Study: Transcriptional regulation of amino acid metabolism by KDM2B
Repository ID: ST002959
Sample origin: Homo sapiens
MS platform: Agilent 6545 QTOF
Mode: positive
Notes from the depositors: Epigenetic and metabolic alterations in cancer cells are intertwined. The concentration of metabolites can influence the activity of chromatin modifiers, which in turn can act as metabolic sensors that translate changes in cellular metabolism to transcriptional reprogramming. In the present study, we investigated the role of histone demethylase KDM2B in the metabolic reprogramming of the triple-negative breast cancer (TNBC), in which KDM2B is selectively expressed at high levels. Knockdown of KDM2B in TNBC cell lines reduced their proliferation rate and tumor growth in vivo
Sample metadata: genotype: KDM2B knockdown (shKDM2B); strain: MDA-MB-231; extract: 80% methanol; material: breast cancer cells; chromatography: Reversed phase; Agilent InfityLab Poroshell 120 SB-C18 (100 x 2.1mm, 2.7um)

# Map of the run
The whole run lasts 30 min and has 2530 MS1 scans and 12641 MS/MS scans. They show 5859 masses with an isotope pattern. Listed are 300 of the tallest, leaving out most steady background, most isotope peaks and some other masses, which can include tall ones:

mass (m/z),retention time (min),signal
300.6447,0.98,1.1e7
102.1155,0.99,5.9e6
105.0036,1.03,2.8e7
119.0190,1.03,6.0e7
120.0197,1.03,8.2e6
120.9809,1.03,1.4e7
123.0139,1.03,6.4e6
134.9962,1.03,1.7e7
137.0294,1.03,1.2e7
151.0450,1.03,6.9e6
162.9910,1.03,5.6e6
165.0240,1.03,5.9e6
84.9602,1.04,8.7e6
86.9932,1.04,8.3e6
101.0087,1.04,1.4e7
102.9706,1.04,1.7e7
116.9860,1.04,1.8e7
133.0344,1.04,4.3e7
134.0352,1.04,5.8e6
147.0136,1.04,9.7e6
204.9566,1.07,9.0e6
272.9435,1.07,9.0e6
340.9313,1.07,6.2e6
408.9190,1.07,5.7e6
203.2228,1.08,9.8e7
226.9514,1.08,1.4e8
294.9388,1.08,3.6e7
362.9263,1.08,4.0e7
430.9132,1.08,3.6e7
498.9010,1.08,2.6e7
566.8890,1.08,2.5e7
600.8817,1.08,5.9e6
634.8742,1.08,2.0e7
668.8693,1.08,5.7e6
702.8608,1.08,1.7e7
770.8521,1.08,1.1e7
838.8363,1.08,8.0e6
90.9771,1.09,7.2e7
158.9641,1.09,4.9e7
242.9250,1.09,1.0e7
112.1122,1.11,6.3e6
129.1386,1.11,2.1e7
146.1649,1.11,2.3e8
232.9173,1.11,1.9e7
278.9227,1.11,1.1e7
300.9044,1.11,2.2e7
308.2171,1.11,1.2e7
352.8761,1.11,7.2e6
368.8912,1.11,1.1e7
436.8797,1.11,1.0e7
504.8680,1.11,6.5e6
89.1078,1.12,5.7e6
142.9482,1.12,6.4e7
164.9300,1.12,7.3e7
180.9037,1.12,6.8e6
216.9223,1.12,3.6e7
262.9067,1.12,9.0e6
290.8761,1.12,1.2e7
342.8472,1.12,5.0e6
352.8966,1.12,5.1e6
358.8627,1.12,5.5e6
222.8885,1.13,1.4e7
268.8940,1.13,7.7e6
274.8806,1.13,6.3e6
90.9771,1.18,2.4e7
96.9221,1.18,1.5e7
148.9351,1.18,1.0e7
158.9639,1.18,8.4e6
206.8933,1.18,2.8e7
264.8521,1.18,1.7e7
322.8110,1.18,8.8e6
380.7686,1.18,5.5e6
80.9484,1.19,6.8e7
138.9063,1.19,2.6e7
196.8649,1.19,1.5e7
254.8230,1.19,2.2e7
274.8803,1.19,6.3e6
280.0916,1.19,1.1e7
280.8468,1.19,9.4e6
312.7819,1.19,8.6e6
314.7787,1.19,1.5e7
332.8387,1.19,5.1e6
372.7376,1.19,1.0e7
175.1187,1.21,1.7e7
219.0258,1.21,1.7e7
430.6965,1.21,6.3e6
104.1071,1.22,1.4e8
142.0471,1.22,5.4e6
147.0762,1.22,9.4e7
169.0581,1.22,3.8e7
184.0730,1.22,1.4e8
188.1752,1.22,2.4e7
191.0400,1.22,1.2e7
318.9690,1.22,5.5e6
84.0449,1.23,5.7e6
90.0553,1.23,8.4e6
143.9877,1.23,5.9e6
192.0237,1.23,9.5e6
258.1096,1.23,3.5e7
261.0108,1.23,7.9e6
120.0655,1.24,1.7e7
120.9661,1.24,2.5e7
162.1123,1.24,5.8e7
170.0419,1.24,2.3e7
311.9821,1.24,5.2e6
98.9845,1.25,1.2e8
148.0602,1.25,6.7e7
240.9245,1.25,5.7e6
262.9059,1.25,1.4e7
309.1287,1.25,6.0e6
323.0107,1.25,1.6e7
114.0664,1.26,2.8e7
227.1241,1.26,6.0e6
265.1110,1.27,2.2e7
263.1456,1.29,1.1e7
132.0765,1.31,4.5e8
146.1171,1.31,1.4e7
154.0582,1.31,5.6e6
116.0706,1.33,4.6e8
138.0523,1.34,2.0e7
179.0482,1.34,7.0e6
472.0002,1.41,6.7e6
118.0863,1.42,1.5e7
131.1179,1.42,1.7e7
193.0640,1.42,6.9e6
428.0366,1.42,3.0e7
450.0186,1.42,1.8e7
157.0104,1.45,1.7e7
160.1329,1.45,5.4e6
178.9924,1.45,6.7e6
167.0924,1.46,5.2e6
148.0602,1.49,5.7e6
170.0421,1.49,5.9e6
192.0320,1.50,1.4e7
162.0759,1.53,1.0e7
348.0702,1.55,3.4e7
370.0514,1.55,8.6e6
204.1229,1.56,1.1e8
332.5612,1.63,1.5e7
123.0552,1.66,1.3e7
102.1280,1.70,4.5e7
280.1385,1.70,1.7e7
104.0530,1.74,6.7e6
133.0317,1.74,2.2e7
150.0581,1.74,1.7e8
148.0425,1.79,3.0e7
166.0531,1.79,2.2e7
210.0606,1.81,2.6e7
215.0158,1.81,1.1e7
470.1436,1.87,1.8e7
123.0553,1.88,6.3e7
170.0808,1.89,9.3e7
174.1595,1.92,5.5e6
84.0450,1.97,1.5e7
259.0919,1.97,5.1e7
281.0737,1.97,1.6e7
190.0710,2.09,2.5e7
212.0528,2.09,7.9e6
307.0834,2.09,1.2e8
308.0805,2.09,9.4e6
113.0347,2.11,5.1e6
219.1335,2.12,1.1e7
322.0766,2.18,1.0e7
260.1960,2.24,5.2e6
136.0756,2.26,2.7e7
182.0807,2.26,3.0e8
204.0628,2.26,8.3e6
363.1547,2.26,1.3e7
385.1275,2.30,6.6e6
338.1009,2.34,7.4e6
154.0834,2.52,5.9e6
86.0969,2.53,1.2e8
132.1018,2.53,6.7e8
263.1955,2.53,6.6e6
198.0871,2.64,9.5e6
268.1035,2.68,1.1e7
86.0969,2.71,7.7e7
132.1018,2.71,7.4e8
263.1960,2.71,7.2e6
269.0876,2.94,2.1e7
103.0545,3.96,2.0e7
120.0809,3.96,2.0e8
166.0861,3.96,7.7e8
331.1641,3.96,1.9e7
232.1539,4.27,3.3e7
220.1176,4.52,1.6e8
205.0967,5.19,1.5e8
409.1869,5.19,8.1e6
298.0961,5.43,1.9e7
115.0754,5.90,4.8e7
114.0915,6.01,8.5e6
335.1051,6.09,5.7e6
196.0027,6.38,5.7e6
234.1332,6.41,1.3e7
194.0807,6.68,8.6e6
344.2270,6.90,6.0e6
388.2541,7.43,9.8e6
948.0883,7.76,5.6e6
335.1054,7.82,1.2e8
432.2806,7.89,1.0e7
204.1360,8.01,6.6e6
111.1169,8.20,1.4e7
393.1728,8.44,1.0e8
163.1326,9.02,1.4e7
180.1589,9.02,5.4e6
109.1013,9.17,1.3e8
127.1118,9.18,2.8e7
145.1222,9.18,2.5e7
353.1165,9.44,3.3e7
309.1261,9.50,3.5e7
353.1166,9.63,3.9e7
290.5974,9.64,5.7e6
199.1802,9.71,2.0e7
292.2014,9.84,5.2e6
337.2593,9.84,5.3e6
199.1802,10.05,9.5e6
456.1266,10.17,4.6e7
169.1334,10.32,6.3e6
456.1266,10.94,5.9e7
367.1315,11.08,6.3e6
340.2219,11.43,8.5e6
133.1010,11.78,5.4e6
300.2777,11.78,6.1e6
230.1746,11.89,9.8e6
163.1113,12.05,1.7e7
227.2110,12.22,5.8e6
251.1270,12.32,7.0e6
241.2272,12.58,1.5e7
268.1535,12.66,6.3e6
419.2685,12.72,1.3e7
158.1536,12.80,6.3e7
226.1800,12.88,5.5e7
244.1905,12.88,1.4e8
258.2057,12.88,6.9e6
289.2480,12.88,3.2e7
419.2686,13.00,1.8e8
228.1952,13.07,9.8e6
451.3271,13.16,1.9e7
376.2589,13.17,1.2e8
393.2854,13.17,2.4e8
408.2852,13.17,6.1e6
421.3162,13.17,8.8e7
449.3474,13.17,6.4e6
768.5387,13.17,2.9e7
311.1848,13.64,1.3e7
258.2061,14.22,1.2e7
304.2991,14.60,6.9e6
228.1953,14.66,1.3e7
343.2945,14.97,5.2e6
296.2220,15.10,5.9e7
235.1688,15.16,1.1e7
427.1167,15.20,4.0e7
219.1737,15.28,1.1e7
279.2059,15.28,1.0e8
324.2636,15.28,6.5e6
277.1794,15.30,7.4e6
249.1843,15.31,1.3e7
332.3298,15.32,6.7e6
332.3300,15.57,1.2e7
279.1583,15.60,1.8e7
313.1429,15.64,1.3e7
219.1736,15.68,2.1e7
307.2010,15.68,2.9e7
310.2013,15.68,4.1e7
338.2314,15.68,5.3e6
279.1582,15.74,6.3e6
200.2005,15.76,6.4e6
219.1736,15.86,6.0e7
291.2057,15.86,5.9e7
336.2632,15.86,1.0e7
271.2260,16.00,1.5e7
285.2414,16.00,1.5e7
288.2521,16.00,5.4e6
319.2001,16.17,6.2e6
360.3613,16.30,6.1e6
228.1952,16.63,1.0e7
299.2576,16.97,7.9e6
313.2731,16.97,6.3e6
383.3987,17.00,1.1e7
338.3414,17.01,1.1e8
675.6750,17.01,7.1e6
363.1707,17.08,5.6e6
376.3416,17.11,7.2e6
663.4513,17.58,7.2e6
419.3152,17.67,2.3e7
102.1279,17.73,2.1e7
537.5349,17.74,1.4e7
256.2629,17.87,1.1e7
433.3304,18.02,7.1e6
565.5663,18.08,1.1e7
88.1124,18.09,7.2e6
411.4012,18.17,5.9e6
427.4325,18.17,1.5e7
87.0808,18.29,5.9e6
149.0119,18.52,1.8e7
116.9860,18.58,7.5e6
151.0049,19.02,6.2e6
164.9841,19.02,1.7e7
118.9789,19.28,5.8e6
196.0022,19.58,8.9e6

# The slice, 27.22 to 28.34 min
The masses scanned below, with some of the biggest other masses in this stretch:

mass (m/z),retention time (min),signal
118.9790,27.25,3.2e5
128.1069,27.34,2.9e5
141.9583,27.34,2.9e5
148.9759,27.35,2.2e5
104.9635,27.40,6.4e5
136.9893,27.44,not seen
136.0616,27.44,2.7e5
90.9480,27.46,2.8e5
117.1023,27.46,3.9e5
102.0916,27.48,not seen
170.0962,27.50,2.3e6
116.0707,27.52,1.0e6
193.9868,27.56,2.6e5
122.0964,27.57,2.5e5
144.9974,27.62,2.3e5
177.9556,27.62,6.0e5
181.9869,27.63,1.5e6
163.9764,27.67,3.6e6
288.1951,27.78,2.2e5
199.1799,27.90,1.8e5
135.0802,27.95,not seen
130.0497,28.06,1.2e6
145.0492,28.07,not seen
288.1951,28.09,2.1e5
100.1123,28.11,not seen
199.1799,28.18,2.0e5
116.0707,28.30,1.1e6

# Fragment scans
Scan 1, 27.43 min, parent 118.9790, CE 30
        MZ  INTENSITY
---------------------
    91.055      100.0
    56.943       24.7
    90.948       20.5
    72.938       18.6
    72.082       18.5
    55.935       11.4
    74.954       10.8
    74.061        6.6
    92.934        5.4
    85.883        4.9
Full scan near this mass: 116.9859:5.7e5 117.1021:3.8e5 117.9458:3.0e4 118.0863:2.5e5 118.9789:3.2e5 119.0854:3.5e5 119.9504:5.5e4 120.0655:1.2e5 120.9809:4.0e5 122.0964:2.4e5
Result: Likely inorganic or metal-containing ion. (p = 0.80) The spectrum may be mixed.

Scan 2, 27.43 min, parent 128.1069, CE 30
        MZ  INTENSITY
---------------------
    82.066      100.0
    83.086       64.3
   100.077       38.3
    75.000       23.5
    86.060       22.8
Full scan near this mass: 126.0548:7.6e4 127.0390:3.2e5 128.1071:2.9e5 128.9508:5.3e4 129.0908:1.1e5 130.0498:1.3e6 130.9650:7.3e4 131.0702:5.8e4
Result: Ion C7H14NO+, likely [M+H]+ of C7H13NO; structure open. (p = 0.81).
Peak assignments:
100.077 C5H10NO+ loss of C2H4
86.060 C4H8NO+ loss of C3H6
83.086 C6H11+ loss of CH3NO
82.066 C5H8N+ loss of C2H6O
Ranked candidates for C7H13NO [M+H]+:
N-Cyclohexylformamide, O=CNC1CCCCC1: 0.14
other: 0.86

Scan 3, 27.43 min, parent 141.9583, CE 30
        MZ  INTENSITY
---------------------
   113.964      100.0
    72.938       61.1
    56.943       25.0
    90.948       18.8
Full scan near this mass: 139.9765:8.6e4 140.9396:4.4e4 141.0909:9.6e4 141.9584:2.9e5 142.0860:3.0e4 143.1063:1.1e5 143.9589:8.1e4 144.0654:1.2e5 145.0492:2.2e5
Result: Likely inorganic or metal-containing ion. (p = 0.80)

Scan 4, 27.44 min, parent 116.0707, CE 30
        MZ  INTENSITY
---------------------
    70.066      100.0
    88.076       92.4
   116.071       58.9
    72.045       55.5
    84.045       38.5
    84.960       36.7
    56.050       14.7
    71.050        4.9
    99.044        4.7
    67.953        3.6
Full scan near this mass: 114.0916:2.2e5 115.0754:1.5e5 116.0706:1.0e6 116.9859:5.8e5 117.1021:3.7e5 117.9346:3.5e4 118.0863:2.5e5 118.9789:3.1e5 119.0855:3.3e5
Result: Ion C5H10NO2+, likely [M+H]+ of C5H9NO2; structure open. (p = 0.77).
Peak assignments:
116.071 C5H10NO2+ (precursor)
99.044 C5H7O2+ loss of NH3
88.076 C4H10NO+ loss of CO
84.045 C4H6NO+ loss of CH4O
72.045 C3H6NO+ loss of C2H4O
71.050 C4H7O+ loss of CH3NO
70.066 C4H8N+ loss of CH2O2
56.050 C3H6N+ loss of C2H4O2

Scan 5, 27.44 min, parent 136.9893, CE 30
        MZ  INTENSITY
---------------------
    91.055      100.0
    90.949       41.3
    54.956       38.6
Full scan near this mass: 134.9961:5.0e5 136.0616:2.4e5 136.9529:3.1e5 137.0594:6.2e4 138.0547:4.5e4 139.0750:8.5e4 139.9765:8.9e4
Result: Likely inorganic or metal-containing ion. This scan alone may not settle the call. (p = 0.78)

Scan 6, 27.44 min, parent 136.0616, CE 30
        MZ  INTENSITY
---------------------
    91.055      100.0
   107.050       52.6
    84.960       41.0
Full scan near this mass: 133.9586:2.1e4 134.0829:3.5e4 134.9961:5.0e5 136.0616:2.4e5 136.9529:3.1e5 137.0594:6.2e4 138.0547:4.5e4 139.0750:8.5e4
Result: Best ion formula, uncertain: C5H6N5+.

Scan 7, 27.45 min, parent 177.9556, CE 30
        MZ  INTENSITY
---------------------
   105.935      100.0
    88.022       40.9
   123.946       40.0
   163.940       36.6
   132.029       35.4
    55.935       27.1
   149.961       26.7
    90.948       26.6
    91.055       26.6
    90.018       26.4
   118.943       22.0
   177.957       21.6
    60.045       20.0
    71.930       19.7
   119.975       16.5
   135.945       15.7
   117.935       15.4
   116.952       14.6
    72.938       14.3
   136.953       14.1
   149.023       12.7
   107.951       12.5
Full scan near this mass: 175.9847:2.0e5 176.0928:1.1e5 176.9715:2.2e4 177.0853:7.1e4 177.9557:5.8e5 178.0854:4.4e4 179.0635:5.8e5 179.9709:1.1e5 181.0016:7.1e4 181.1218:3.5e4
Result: Likely inorganic or metal-containing ion. (p = 0.80)

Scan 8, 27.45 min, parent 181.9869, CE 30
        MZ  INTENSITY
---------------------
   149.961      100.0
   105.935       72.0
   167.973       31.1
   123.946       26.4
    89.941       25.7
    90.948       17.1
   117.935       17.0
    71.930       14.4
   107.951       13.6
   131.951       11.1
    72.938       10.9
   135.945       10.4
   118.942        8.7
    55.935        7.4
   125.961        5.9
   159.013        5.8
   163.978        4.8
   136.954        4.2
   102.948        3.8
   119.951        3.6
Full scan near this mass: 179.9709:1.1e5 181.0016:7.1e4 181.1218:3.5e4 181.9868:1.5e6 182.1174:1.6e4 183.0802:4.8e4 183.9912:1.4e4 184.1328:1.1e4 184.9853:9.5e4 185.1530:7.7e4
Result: Likely inorganic or metal-containing ion. (p = 0.80)

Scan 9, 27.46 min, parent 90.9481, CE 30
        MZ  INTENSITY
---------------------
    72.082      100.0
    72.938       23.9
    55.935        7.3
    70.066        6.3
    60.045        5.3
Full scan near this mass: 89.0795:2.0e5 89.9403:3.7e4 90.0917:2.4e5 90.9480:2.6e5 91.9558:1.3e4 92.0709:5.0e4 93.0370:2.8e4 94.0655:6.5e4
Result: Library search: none. No confident formula. Losses from the precursor: H2O to 72.938.

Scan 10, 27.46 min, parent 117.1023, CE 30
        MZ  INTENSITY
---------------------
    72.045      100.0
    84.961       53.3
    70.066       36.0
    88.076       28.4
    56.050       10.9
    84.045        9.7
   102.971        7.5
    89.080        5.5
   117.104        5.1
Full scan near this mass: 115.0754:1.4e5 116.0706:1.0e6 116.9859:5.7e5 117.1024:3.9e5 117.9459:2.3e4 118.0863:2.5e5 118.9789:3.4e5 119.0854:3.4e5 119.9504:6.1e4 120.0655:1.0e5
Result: Ion C5H13N2O+, likely [M+H]+ of C5H12N2O; structure open. (p = 0.90) The spectrum may be mixed.
Peak assignments:
117.104 C5H13N2O+ (precursor)
88.076 C4H10NO+ loss of CH3N
72.045 C3H6NO+ loss of C2H7N
70.066 C4H8N+ loss of CH5NO
56.050 C3H6N+ loss of C2H7NO
Ranked candidates for C5H12N2O [M+H]+:
Tetramethylurea, CN(C)C(=O)N(C)C: 0.56
other: 0.44

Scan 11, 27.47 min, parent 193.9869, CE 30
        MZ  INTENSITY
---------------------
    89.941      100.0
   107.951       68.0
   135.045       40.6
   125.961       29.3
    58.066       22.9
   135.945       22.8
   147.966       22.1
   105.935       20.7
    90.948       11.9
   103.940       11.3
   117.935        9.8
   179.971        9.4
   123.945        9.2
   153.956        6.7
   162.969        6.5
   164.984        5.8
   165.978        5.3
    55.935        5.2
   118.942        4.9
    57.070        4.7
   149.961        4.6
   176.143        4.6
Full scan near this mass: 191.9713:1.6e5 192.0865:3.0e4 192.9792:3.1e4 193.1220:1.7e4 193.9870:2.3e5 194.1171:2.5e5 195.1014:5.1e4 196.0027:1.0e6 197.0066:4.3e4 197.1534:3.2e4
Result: Likely inorganic or metal-containing ion. (p = 0.80) The spectrum may be mixed.

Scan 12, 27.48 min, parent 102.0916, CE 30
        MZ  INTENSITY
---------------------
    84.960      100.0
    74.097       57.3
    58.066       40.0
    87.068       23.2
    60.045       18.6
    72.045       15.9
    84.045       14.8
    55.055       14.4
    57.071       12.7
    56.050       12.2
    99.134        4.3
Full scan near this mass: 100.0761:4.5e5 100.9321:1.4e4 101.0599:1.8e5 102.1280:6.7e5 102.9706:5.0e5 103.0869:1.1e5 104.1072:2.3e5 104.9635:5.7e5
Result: Best ion formula, uncertain: C5H12NO+. (p = 0.84).
Peak assignments:
74.097 C4H12N+ loss of CO
72.045 C3H6NO+ loss of C2H6
60.045 C2H6NO+ loss of C3H6
58.066 C3H8N+ loss of C2H4O
57.071 C4H9+ loss of CH3NO
56.050 C3H6N+ loss of C2H6O
55.055 C4H7+ loss of CH5NO

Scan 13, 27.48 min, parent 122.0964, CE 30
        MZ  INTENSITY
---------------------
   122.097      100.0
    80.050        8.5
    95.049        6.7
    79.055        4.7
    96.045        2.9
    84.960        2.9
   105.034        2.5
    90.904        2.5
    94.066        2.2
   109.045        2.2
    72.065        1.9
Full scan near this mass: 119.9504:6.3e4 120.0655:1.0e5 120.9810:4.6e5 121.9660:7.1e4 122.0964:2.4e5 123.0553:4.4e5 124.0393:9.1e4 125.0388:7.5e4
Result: Ion C8H12N+, likely [M+H]+ of C8H11N; structure open.

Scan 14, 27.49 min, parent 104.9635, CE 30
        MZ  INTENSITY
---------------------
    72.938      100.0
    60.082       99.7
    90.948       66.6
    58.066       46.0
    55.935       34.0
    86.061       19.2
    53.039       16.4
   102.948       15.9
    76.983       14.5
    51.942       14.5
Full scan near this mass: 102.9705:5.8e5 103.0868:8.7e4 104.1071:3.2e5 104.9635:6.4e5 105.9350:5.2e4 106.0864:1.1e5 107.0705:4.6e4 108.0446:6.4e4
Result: Likely iron adduct ion: FeCH5O2+. (p = 0.97)

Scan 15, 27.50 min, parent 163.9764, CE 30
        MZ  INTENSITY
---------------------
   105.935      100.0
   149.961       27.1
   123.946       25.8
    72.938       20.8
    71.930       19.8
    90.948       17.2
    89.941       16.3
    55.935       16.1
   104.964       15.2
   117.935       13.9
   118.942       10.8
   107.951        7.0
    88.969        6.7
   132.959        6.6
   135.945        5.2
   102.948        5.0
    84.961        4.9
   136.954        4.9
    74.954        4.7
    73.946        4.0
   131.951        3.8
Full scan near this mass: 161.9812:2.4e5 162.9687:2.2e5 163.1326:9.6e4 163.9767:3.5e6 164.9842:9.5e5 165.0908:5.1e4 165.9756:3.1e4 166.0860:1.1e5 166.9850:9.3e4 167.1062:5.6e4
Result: Likely inorganic or metal-containing ion. (p = 0.80)

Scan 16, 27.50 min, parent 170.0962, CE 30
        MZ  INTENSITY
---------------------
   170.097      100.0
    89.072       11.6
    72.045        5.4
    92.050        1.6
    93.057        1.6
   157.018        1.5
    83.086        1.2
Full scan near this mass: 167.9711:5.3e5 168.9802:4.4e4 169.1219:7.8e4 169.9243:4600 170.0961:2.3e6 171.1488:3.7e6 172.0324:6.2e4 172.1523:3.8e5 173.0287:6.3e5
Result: Composition C12H12N+; not identified further.

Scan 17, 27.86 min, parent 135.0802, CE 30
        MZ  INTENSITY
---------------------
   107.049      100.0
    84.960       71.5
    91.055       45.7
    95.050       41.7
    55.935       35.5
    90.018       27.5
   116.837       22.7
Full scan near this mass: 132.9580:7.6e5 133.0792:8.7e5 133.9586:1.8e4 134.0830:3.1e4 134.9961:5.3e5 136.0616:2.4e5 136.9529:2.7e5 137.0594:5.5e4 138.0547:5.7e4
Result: Composition C9H11O+; not identified further. (p = 1.00).
Peak assignments:
107.049 C7H7O+ loss of C2H4
95.050 C6H7O+ loss of C3H4
91.055 C7H7+ loss of C2H4O

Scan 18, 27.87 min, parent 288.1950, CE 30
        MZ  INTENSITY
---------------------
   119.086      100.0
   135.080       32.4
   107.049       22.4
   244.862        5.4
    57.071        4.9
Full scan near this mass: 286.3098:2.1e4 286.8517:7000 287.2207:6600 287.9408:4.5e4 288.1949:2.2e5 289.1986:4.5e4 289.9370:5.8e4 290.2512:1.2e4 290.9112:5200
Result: Ion C18H26NO2+, likely [M+NH4]+ of C18H22O2; structure open. (p = 0.97). Likely class: Benzene and substituted derivatives.
Peak assignments:
135.080 C9H11O+ loss of C9H15NO
119.086 C9H11+ loss of C9H15NO2
107.049 C7H7O+ loss of C11H19NO
57.071 C4H9+
Ranked candidates for C18H22O2 [M+NH4]+:
Dicumyl peroxide, CC(C)(OOC(C)(C)c1ccccc1)c1ccccc1: 0.10
other: 0.90

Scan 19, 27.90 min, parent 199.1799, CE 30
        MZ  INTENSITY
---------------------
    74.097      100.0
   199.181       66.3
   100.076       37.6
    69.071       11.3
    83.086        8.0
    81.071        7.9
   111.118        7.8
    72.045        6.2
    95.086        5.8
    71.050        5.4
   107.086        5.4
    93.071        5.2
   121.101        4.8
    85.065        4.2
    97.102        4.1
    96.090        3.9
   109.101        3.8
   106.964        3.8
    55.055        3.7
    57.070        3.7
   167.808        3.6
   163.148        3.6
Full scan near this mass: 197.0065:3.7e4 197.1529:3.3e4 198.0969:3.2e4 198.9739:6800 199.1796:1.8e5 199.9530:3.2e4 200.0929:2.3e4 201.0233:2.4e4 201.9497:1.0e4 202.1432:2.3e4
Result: Ion C11H23N2O+, likely [M+H]+ of C11H22N2O; structure open. (p = 0.96).
Peak assignments:
199.181 C11H23N2O+ (precursor)
121.101 C9H13+
111.118 C8H15+ loss of C3H8N2O
107.086 C8H11+
100.076 C5H10NO+ loss of C6H13N
97.102 C7H13+ loss of C4H10N2O
95.086 C7H11+ loss of C4H12N2O
93.071 C7H9+
85.065 C5H9O+ loss of C6H14N2
83.086 C6H11+ loss of C5H12N2O
81.071 C6H9+ loss of C5H14N2O
74.097 C4H12N+ loss of C7H11NO
72.045 C3H6NO+ loss of C8H17N
71.050 C4H7O+ loss of C7H16N2
69.071 C5H9+ loss of C6H14N2O
Ranked candidates for C11H22N2O [M+H]+:
3-cyclohexyl-1,1-diethylurea, CCN(CC)C(=O)NC1CCCCC1: 0.27
other: 0.73

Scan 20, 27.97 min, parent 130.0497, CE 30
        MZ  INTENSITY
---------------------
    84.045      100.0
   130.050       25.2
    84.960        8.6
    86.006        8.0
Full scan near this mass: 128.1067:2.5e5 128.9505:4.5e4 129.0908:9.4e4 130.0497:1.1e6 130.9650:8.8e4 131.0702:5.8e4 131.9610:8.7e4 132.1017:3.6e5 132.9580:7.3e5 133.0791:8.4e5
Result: Composition C5H8NO3+; not identified further. (p = 0.99). Likely class: Carboxylic acids and derivatives.
Peak assignments:
130.050 C5H8NO3+ (precursor)
84.045 C4H6NO+ loss of CH2O2

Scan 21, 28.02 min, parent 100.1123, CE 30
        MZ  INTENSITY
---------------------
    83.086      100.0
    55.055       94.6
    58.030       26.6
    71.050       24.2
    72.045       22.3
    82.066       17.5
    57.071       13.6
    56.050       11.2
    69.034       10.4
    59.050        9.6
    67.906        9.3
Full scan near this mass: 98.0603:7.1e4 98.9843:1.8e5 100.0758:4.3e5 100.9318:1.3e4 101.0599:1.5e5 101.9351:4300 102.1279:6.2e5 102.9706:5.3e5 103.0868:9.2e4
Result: Ion C6H14N+, likely [M+H]+ of C6H13N; structure open. (p = 0.94).
Peak assignments:
83.086 C6H11+ loss of NH3
57.071 C4H9+ loss of C2H5N
56.050 C3H6N+ loss of C3H8
55.055 C4H7+ loss of C2H7N
Ranked candidates for C6H13N [M+H]+:
Cyclohexylamine, NC1CCCCC1: 0.43
other: 0.57

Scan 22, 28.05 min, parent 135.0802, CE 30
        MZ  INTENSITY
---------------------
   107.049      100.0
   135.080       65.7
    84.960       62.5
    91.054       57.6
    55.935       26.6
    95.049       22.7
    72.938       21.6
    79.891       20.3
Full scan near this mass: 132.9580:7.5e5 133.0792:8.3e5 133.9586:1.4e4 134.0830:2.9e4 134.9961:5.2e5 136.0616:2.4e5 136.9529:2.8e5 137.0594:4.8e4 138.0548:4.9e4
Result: Composition C9H11O+; not identified further. (p = 1.00).
Peak assignments:
135.080 C9H11O+ (precursor)
107.049 C7H7O+ loss of C2H4
95.049 C6H7O+ loss of C3H4
91.054 C7H7+ loss of C2H4O

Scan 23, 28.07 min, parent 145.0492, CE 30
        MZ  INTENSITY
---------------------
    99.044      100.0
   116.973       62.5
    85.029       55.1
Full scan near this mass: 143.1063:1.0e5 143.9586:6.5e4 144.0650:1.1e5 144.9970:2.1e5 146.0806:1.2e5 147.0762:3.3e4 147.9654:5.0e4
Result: Composition C6H9O4+; not identified further. Possibly formed in the source. (p = 0.99).
Peak assignments:
99.044 C5H7O2+ loss of CH2O2
85.029 C4H5O2+ loss of C2H4O2

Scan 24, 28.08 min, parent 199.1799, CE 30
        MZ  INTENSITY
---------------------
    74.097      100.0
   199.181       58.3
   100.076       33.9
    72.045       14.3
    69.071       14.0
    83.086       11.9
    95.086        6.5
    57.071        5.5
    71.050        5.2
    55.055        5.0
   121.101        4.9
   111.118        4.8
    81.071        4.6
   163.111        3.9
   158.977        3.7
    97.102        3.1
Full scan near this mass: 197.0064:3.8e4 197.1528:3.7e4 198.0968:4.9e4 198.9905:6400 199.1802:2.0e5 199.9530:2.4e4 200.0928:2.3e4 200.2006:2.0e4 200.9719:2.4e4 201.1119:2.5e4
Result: Ion C11H23N2O+, likely [M+H]+ of C11H22N2O; structure open. (p = 0.94). Likely class: Organic carbonic acids and derivatives.
Peak assignments:
199.181 C11H23N2O+ (precursor)
121.101 C9H13+
111.118 C8H15+ loss of C3H8N2O
100.076 C5H10NO+ loss of C6H13N
95.086 C7H11+ loss of C4H12N2O
83.086 C6H11+ loss of C5H12N2O
81.071 C6H9+ loss of C5H14N2O
74.097 C4H12N+ loss of C7H11NO
72.045 C3H6NO+ loss of C8H17N
71.050 C4H7O+ loss of C7H16N2
69.071 C5H9+ loss of C6H14N2O
57.071 C4H9+ loss of C7H14N2O
55.055 C4H7+ loss of C7H16N2O
Ranked candidates for C11H22N2O [M+H]+:
3-cyclohexyl-1,1-diethylurea, CCN(CC)C(=O)NC1CCCCC1: 0.20
other: 0.80

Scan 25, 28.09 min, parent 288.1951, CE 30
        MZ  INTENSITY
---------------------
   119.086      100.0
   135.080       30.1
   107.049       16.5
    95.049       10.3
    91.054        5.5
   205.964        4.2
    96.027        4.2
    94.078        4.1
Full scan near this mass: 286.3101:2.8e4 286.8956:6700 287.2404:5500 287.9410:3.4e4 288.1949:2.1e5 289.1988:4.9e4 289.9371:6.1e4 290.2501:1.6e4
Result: Ion C18H26NO2+, likely [M+NH4]+ of C18H22O2; structure open. (p = 0.98). Likely class: Benzene and substituted derivatives.
Peak assignments:
135.080 C9H11O+ loss of C9H15NO
119.086 C9H11+ loss of C9H15NO2
107.049 C7H7O+ loss of C11H19NO
95.049 C6H7O+ loss of C12H19NO
91.054 C7H7+ loss of C11H19NO2
Ranked candidates for C18H22O2 [M+NH4]+:
Dicumyl peroxide, CC(C)(OOC(C)(C)c1ccccc1)c1ccccc1: 0.10
other: 0.90

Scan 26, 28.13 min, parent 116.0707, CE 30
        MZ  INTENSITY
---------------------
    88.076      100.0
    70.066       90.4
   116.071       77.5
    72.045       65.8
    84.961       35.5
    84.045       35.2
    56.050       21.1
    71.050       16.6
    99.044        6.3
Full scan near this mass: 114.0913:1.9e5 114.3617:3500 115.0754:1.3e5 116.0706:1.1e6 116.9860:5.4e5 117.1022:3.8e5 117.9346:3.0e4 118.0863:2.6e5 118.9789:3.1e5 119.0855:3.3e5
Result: Ion C5H10NO2+, likely [M+H]+ of C5H9NO2; structure open. (p = 0.77).
Peak assignments:
116.071 C5H10NO2+ (precursor)
99.044 C5H7O2+ loss of NH3
88.076 C4H10NO+ loss of CO
84.045 C4H6NO+ loss of CH4O
72.045 C3H6NO+ loss of C2H4O
71.050 C4H7O+ loss of CH3NO
70.066 C4H8N+ loss of CH2O2
56.050 C3H6N+ loss of C2H4O2

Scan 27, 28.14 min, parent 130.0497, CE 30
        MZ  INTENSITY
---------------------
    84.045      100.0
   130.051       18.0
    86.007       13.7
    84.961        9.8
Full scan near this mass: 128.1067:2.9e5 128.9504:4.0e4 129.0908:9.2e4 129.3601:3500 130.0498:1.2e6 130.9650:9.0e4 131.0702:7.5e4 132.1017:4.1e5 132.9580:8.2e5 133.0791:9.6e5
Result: Composition C5H8NO3+; not identified further. (p = 0.99).
Peak assignments:
130.051 C5H8NO3+ (precursor)
84.045 C4H6NO+ loss of CH2O2

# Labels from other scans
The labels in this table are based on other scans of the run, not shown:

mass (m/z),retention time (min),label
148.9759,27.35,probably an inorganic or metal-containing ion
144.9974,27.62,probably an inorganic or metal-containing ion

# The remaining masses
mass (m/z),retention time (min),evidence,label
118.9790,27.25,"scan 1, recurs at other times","probably an inorganic or metal-containing ion (perhaps background, or a peak's tail)"
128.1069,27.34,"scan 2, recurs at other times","probably C7H13NO [M+H]+ (perhaps background, or a peak's tail)"
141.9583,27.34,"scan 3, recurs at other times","probably an inorganic or metal-containing ion (perhaps background, or a peak's tail)"
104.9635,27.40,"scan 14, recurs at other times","probably an iron adduct ion (perhaps background, or a peak's tail)"
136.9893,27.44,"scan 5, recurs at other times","probably an inorganic or metal-containing ion (not in the survey scan, so doubtful) (perhaps background, or a peak's tail)"
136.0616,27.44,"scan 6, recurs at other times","tentatively C5H6N5+ (perhaps background, or a peak's tail)"
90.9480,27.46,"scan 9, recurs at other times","unknown (perhaps background, or a peak's tail)"
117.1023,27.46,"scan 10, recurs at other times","probably C5H12N2O [M+H]+ (the spectrum may be mixed) (perhaps background, or a peak's tail)"
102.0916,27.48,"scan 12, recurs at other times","tentatively C5H12NO+ (not in the survey scan, so doubtful) (perhaps background, or a peak's tail)"
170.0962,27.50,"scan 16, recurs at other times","probably C12H12N+ (perhaps background, or a peak's tail)"
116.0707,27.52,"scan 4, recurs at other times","probably C5H9NO2 [M+H]+ (perhaps background, or a peak's tail)"
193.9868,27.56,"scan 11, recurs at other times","probably an inorganic or metal-containing ion (perhaps background, or a peak's tail)"
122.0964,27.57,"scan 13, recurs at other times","probably C8H11N [M+H]+ (perhaps background, or a peak's tail)"
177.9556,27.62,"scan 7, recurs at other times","probably an inorganic or metal-containing ion (perhaps background, or a peak's tail)"
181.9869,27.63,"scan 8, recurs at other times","probably an inorganic or metal-containing ion (perhaps background, or a peak's tail)"
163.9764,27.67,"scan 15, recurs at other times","probably an inorganic or metal-containing ion (perhaps background, or a peak's tail)"
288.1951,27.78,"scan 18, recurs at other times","probably C18H22O2 [M+NH4]+ (perhaps background, or a peak's tail)"
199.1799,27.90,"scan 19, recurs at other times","probably C11H22N2O [M+H]+ (perhaps background, or a peak's tail)"
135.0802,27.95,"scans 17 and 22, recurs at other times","C9H11O+ (not in the survey scan, so doubtful) (perhaps background, or a peak's tail)"
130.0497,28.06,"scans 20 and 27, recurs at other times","C5H8NO3+ (perhaps background, or a peak's tail)"
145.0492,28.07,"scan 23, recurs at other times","C6H9O4+ (not in the survey scan, so doubtful) (perhaps background, or a peak's tail)"
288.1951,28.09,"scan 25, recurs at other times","probably C18H22O2 [M+NH4]+ (perhaps background, or a peak's tail)"
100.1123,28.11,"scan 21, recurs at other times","probably C6H13N [M+H]+ (not in the survey scan, so doubtful) (perhaps background, or a peak's tail)"
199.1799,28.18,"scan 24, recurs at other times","probably C11H22N2O [M+H]+ (perhaps background, or a peak's tail)"
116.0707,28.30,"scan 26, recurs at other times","probably C5H9NO2 [M+H]+ (perhaps background, or a peak's tail)"